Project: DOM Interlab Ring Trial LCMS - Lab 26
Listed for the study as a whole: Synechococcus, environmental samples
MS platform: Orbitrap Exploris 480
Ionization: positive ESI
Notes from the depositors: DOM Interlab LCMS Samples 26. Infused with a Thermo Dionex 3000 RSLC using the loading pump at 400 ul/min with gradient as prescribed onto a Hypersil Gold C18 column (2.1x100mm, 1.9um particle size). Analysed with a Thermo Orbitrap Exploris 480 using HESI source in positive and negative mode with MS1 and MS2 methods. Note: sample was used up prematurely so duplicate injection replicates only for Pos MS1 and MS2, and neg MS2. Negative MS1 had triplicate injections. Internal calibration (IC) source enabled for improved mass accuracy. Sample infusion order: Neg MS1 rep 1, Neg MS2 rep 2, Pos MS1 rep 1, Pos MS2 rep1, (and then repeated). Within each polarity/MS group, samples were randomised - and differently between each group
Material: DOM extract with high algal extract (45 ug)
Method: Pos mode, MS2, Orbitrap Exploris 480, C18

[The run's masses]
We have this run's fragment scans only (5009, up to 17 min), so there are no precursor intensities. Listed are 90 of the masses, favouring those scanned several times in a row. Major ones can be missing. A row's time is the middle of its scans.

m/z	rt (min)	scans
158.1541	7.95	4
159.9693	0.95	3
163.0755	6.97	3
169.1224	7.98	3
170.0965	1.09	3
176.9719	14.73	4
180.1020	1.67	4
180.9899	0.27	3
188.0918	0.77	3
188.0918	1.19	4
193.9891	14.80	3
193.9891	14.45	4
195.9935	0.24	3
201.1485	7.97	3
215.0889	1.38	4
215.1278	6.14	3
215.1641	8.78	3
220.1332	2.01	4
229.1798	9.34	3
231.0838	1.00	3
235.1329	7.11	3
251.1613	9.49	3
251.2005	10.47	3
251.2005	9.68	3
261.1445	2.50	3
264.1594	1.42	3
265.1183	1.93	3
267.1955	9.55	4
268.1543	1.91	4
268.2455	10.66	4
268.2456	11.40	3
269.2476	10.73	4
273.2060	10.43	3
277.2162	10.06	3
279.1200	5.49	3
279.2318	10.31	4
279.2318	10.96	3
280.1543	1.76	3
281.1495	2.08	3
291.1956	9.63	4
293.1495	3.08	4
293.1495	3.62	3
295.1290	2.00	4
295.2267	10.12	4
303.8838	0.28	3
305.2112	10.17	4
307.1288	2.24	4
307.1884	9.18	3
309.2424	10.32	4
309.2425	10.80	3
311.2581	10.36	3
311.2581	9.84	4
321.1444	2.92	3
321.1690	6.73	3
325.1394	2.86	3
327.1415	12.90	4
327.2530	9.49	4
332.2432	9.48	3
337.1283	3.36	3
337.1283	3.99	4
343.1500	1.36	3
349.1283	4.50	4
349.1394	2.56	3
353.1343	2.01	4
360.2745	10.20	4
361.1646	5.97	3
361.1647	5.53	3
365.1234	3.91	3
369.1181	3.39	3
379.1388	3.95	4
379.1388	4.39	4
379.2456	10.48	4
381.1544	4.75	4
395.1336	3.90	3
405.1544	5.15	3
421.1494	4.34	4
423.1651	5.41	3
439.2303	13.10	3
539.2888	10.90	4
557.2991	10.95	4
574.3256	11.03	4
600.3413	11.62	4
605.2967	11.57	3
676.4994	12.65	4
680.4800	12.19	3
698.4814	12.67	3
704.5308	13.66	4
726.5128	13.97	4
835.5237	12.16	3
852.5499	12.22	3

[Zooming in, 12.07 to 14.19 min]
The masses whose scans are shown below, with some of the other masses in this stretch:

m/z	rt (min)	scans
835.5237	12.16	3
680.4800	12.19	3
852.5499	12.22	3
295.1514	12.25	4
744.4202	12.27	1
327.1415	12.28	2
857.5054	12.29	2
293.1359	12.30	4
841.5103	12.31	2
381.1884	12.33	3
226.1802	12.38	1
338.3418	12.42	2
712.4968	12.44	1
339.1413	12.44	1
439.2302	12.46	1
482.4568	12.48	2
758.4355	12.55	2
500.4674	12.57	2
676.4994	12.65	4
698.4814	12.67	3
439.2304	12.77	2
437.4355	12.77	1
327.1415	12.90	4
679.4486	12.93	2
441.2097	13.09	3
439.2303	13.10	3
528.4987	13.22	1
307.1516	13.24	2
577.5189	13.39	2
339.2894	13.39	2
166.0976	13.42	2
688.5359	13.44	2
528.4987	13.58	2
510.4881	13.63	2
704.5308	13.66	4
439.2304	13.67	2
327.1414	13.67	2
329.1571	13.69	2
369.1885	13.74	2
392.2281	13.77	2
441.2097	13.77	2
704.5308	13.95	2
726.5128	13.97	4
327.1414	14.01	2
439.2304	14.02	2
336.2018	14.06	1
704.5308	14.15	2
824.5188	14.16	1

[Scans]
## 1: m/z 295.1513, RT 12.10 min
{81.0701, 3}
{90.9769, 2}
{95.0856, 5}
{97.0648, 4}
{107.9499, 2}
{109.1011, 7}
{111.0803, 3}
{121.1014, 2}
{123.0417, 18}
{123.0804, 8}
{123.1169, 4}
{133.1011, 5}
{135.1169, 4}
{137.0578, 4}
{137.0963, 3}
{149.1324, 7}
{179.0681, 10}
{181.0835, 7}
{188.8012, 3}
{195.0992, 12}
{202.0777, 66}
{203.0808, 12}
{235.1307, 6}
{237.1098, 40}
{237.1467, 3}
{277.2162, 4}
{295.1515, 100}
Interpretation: Probably not a sample metabolite as such: magnesium adduct ion, MgC16H24O2Na+.

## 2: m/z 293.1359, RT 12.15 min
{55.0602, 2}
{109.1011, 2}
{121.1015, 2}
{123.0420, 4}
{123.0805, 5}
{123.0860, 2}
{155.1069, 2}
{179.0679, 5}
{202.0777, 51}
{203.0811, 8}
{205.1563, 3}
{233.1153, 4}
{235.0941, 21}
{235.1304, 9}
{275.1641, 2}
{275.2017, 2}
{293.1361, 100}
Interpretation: Tentative composition C14H22NaO5+. This spectrum alone may not be enough to confirm it.

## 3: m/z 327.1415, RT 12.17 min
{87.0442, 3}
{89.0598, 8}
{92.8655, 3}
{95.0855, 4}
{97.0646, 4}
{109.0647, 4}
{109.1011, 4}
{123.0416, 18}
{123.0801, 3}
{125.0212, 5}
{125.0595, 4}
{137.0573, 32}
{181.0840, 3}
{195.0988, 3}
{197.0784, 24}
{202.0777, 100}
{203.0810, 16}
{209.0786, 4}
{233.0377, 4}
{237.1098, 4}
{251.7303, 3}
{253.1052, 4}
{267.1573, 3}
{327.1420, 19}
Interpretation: Tentative composition C14H24NaO7+.

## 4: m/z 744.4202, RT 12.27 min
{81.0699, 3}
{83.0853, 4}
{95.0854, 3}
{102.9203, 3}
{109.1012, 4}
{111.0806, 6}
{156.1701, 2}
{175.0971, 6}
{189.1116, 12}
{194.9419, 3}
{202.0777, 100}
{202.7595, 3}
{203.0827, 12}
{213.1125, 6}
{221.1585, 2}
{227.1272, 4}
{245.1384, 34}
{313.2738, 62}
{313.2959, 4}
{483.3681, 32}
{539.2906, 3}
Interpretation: Ion C34H66NO14S+, likely [M+NH4]+ of C34H62O14S; structure open. Class: Glycerolipids. This scan alone may not settle the call.
Annotated peaks: 483.3681 = C28H51O6+; 313.2738 = C19H37O3+; 245.1384 = C12H21O5+; 227.1272 = C12H19O4+; 213.1125 = C11H17O4+; 189.1116 = C9H17O4+; 175.0971 = C8H15O4+; 111.0806 = C7H11O+; 109.1012 = C8H13+

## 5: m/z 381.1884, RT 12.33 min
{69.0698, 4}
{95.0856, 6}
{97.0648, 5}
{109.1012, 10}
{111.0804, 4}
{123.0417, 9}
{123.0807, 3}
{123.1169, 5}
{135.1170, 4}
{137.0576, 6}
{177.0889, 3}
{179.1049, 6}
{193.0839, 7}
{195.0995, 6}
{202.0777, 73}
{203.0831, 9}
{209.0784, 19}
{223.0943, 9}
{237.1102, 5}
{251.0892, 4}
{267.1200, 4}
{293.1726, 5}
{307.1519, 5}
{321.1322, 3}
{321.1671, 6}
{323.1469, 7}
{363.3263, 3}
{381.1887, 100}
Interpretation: Ion C18H30NaO7+, likely [M+Na]+ of C18H30O7; structure open.

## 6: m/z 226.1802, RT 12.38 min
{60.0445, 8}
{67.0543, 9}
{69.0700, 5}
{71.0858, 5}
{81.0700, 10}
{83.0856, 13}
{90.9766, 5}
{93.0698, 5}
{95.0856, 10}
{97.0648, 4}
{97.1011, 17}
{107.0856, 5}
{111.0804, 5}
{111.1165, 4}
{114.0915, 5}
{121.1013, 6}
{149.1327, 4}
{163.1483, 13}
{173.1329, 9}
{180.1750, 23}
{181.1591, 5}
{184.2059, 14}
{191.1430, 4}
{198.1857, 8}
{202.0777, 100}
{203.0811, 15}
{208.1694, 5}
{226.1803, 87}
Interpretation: The ion is C13H24NO2+.

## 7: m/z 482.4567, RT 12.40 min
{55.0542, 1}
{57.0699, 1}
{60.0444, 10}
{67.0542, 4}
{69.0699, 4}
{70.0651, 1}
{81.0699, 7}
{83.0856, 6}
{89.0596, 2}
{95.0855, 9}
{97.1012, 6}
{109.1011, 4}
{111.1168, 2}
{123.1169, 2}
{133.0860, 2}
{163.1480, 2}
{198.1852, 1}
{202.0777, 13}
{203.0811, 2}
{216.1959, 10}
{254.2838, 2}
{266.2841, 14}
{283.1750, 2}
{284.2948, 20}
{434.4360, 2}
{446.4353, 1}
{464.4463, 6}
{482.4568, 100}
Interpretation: The ion is C30H60NO3+. Class: Sphingolipids.
Annotated peaks: 482.4568 = C30H60NO3+ (precursor); 464.4463 = C30H58NO2+ (H2O lost); 434.4360 = C29H56NO+ (CH4O2 lost); 284.2948 = C18H38NO+ (C12H22O2 lost); 266.2841 = C18H36N+; 254.2838 = C17H36N+; 216.1959 = C12H26NO2+; 198.1852 = C12H24NO+; 163.1480 = C12H19+; 123.1169 = C9H15+; 111.1168 = C8H15+; 109.1011 = C8H13+; 97.1012 = C7H13+; 95.0855 = C7H11+; 83.0856 = C6H11+; 81.0699 = C6H9+; 70.0651 = C4H8N+; 69.0699 = C5H9+; 67.0542 = C5H7+; 60.0444 = C2H6NO+; 57.0699 = C4H9+; 55.0542 = C4H7+

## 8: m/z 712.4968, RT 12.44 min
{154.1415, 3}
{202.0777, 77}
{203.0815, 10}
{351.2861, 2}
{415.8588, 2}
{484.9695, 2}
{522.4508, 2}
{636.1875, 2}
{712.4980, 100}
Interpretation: Likely the lipid HexCer 31:1;O4 (C37H71NO10, [M+Na]+). This ion alone may not settle the call.

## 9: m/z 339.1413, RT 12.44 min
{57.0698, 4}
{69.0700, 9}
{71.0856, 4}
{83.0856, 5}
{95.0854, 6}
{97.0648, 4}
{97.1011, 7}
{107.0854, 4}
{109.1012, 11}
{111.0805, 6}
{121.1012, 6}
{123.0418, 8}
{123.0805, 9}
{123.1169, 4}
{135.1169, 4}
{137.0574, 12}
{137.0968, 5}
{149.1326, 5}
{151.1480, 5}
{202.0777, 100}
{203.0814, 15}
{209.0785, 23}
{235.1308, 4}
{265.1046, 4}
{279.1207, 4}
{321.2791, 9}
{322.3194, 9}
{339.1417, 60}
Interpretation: Ion C15H24NaO7+, likely [M+Na]+ of C15H24O7; structure open.

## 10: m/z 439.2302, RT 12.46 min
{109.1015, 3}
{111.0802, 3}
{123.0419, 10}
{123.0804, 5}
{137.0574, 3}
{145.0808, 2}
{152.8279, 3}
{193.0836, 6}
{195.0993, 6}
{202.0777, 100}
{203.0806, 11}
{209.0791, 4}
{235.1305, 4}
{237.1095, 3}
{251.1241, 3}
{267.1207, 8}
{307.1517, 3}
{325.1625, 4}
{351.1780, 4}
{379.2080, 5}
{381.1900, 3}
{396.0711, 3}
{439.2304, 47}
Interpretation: Tentative composition C21H36NaO8+.
Annotated peaks: 439.2304 = C21H36NaO8+ (precursor); 379.2080 = C19H32NaO6+ (C2H4O2 lost); 351.1780 = C17H28NaO6+ (C4H8O2 lost); 325.1625 = C15H26NaO6+ (C6H10O2 lost); 267.1207 = C12H20NaO5+ (C9H16O3 lost); 195.0993 = C9H16NaO3+; 193.0836 = C9H14NaO3+; 123.0419 = C5H8NaO2+

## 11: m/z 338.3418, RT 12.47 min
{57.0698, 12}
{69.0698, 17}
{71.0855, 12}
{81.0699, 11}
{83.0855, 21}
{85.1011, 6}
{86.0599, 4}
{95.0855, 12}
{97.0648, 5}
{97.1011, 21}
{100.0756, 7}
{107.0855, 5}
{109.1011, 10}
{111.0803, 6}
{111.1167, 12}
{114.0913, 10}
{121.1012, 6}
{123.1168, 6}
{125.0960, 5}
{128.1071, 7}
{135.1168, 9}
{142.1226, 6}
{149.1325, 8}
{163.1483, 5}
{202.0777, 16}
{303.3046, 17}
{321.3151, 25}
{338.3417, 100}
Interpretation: Ion C22H44NO+, likely [M+H]+ of C22H43NO; structure open. Class: Fatty Acyls.
Annotated peaks: 338.3417 = C22H44NO+ (precursor); 321.3151 = C22H41O+ (NH3 lost); 303.3046 = C22H39+ (H2O + NH3 lost); 163.1483 = C12H19+; 149.1325 = C11H17+; 142.1226 = C8H16NO+ (C14H28 lost); 135.1168 = C10H15+; 128.1071 = C7H14NO+; 125.0960 = C8H13O+; 123.1168 = C9H15+; 114.0913 = C6H12NO+; 111.1167 = C8H15+; 111.0803 = C7H11O+; 109.1011 = C8H13+; 107.0855 = C8H11+; 100.0756 = C5H10NO+; 97.1011 = C7H13+; 97.0648 = C6H9O+; 95.0855 = C7H11+; 86.0599 = C4H8NO+; 85.1011 = C6H13+; 83.0855 = C6H11+; 81.0699 = C6H9+; 71.0855 = C5H11+; 69.0698 = C5H9+; 57.0698 = C4H9+

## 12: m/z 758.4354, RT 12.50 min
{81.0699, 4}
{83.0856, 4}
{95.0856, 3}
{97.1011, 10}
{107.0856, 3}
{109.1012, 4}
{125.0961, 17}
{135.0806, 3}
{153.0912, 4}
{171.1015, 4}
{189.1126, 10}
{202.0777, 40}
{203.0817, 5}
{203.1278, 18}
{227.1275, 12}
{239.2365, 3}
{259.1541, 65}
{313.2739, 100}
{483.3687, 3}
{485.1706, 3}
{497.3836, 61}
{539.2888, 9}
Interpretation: Fragments with one fitting formula: 125.0961 C8H13O+, 97.1011 C7H13+.

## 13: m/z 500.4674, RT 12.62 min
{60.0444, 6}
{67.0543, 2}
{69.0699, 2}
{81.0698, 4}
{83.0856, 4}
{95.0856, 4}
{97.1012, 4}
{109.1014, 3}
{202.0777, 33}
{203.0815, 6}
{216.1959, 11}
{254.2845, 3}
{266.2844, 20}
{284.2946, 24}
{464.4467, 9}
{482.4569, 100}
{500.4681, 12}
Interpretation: The ion is C30H62NO4+. Class: Sphingolipids.
Annotated peaks: 500.4681 = C30H62NO4+ (precursor); 482.4569 = C30H60NO3+ (H2O lost); 464.4467 = C30H58NO2+ (2 H2O lost); 284.2946 = C18H38NO+; 266.2844 = C18H36N+; 216.1959 = C12H26NO2+; 97.1012 = C7H13+; 81.0698 = C6H9+; 60.0444 = C2H6NO+

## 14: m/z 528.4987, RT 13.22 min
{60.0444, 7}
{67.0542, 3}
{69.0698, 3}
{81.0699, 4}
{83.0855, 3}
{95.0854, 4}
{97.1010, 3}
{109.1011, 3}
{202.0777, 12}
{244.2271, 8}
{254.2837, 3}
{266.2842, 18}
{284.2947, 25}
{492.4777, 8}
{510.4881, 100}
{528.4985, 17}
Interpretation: The ion is C32H66NO4+. Class: Sphingolipids.
Annotated peaks: 528.4985 = C32H66NO4+ (precursor); 510.4881 = C32H64NO3+ (H2O lost); 492.4777 = C32H62NO2+ (2 H2O lost); 284.2947 = C18H38NO+; 266.2842 = C18H36N+; 244.2271 = C14H30NO2+; 95.0854 = C7H11+; 81.0699 = C6H9+; 60.0444 = C2H6NO+

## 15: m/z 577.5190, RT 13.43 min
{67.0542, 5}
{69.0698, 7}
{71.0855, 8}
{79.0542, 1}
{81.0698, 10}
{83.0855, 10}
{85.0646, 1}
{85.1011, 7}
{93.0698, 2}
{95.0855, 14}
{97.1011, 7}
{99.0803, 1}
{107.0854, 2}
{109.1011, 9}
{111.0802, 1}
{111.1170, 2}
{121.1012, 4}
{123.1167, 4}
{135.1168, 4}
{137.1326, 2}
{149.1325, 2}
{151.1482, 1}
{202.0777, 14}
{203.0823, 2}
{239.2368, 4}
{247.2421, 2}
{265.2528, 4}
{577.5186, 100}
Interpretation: The ion is C37H69O4+. Class: Glycerolipids.
Annotated peaks: 577.5186 = C37H69O4+ (precursor); 265.2528 = C18H33O+; 247.2421 = C18H31+; 239.2368 = C16H31O+; 151.1482 = C11H19+; 149.1325 = C11H17+; 137.1326 = C10H17+; 135.1168 = C10H15+; 123.1167 = C9H15+; 111.1170 = C8H15+; 111.0802 = C7H11O+; 109.1011 = C8H13+; 107.0854 = C8H11+; 99.0803 = C6H11O+; 97.1011 = C7H13+; 95.0855 = C7H11+; 93.0698 = C7H9+; 85.1011 = C6H13+; 85.0646 = C5H9O+; 83.0855 = C6H11+; 81.0698 = C6H9+; 79.0542 = C6H7+; 71.0855 = C5H11+; 69.0698 = C5H9+; 67.0542 = C5H7+

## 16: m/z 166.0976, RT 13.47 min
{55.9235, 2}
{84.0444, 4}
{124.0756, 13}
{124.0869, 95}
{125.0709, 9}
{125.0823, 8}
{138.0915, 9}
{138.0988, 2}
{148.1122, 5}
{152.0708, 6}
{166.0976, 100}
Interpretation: Ion C8H12N3O+, likely [M+H]+ of C8H11N3O; structure open. Class: Organonitrogen compounds.
Annotated peaks: 166.0976 = C8H12N3O+ (precursor); 125.0709 = C6H9N2O+ (C2H3N lost); 124.0869 = C6H10N3+ (C2H2O lost); 124.0756 = C7H10NO+ (CH2N2 lost); 84.0444 = C4H6NO+ (C4H6N2 lost)
Structure candidates for C8H11N3O [M+H]+, most likely first: N-(2,5-dimethylpyrimidin-4-yl)acetamide, CC(=O)Nc1nc(C)ncc1C (in silico), p=8%; N-(2,6-dimethylpyrimidin-4-yl)acetamide, CC(=O)Nc1cc(C)nc(C)n1 (in silico), p=6%; N-(4,6-dimethylpyrimidin-2-yl)acetamide, CC(=O)Nc1nc(C)cc(C)n1, p=6%; other, p=80%

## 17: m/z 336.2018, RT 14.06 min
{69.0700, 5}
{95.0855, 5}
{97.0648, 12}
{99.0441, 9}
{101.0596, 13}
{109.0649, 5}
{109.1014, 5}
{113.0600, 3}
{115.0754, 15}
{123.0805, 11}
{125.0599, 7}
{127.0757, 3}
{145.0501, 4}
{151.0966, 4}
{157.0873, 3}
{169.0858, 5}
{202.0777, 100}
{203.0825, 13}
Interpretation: Tentative composition C15H30NO7+. This ion alone may not settle the call.

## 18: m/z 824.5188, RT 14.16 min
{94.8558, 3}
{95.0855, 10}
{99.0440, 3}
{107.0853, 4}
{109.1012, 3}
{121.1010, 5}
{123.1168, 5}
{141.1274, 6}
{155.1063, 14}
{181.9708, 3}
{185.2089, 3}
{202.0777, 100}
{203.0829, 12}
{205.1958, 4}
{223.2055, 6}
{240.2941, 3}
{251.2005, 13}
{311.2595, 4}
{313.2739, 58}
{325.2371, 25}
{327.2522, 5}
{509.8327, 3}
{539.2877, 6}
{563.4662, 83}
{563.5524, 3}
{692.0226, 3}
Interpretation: Tentatively the lipid SQDG 32:2;O (C41H74O13S, [M+NH4]+).
Annotated peaks: 563.4662 = C35H63O5+; 539.2877 = C25H47O10S+; 327.2522 = C19H35O4+; 325.2371 = C19H33O4+; 313.2739 = C19H37O3+; 251.2005 = C16H27O2+; 223.2055 = C15H27O+; 205.1958 = C15H25+; 155.1063 = C9H15O2+; 141.1274 = C9H17O+; 123.1168 = C9H15+; 95.0855 = C7H11+

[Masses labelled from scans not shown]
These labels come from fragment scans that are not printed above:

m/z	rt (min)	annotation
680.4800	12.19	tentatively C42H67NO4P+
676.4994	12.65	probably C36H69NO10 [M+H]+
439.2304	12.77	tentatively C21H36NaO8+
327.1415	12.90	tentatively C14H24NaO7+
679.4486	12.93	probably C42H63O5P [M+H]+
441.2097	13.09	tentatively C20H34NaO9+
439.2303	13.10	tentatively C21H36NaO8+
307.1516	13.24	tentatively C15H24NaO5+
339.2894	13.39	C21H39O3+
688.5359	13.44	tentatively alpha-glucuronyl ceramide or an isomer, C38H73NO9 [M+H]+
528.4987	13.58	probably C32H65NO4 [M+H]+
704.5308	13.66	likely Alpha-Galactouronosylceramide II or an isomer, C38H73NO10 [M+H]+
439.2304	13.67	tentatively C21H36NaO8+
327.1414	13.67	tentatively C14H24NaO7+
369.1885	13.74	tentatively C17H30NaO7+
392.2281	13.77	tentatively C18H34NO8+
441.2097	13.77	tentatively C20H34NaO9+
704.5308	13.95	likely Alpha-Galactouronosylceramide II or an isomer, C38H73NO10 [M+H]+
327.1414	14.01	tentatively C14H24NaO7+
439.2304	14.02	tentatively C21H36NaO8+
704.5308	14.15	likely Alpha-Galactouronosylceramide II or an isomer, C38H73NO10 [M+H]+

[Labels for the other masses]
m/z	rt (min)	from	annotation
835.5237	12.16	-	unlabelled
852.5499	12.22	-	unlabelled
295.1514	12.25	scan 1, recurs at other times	probably a magnesium adduct ion (perhaps background, or a peak's tail)
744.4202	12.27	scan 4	probably C34H62O14S [M+NH4]+
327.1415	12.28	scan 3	tentatively C14H24NaO7+
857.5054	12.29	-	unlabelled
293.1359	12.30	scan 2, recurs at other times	tentatively C14H22NaO5+ (perhaps background, or a peak's tail)
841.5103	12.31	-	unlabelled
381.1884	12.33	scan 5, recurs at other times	probably C18H30O7 [M+Na]+ (perhaps background, or a peak's tail)
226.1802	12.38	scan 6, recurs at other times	probably C13H24NO2+ (perhaps background, or a peak's tail)
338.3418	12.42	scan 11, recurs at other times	probably C22H43NO [M+H]+ (perhaps background, or a peak's tail)
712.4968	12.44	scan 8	likely HexCer 31:1;O4, C37H71NO10 [M+Na]+
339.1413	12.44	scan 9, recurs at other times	probably C15H24O7 [M+Na]+ (perhaps background, or a peak's tail)
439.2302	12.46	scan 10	tentatively C21H36NaO8+
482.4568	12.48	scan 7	C30H60NO3+
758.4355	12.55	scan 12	unlabelled
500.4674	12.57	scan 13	C30H62NO4+
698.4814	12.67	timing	probably [M+Na]+ of the molecule that gives 676.4994 (C36H69NO10)
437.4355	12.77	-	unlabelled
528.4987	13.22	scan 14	C32H66NO4+
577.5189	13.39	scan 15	C37H69O4+
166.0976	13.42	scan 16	probably C8H11N3O [M+H]+
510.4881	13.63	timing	probably [M+H-H2O]+ of the molecule that gives 528.4987 (C32H65NO4)
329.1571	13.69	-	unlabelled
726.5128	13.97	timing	probably [M+Na]+ of the molecule that gives 704.5308 (likely Alpha-Galactouronosylceramide II or an isomer)
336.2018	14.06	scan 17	tentatively C15H30NO7+
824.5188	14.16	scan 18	tentatively SQDG 32:2;O, C41H74O13S [M+NH4]+

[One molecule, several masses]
- At 12.65 min, 2 masses probably come from one molecule, C36H69NO10: 676.4994 [M+H]+ and 698.4814 [M+Na]+.
- At 13.58 min, 2 masses probably come from one molecule, C32H65NO4: 528.4987 [M+H]+ and 510.4881 [M+H-H2O]+.
- At 13.95 min, 2 masses probably come from one molecule, likely Alpha-Galactouronosylceramide II or an isomer (C38H73NO10): 704.5308 [M+H]+ and 726.5128 [M+Na]+.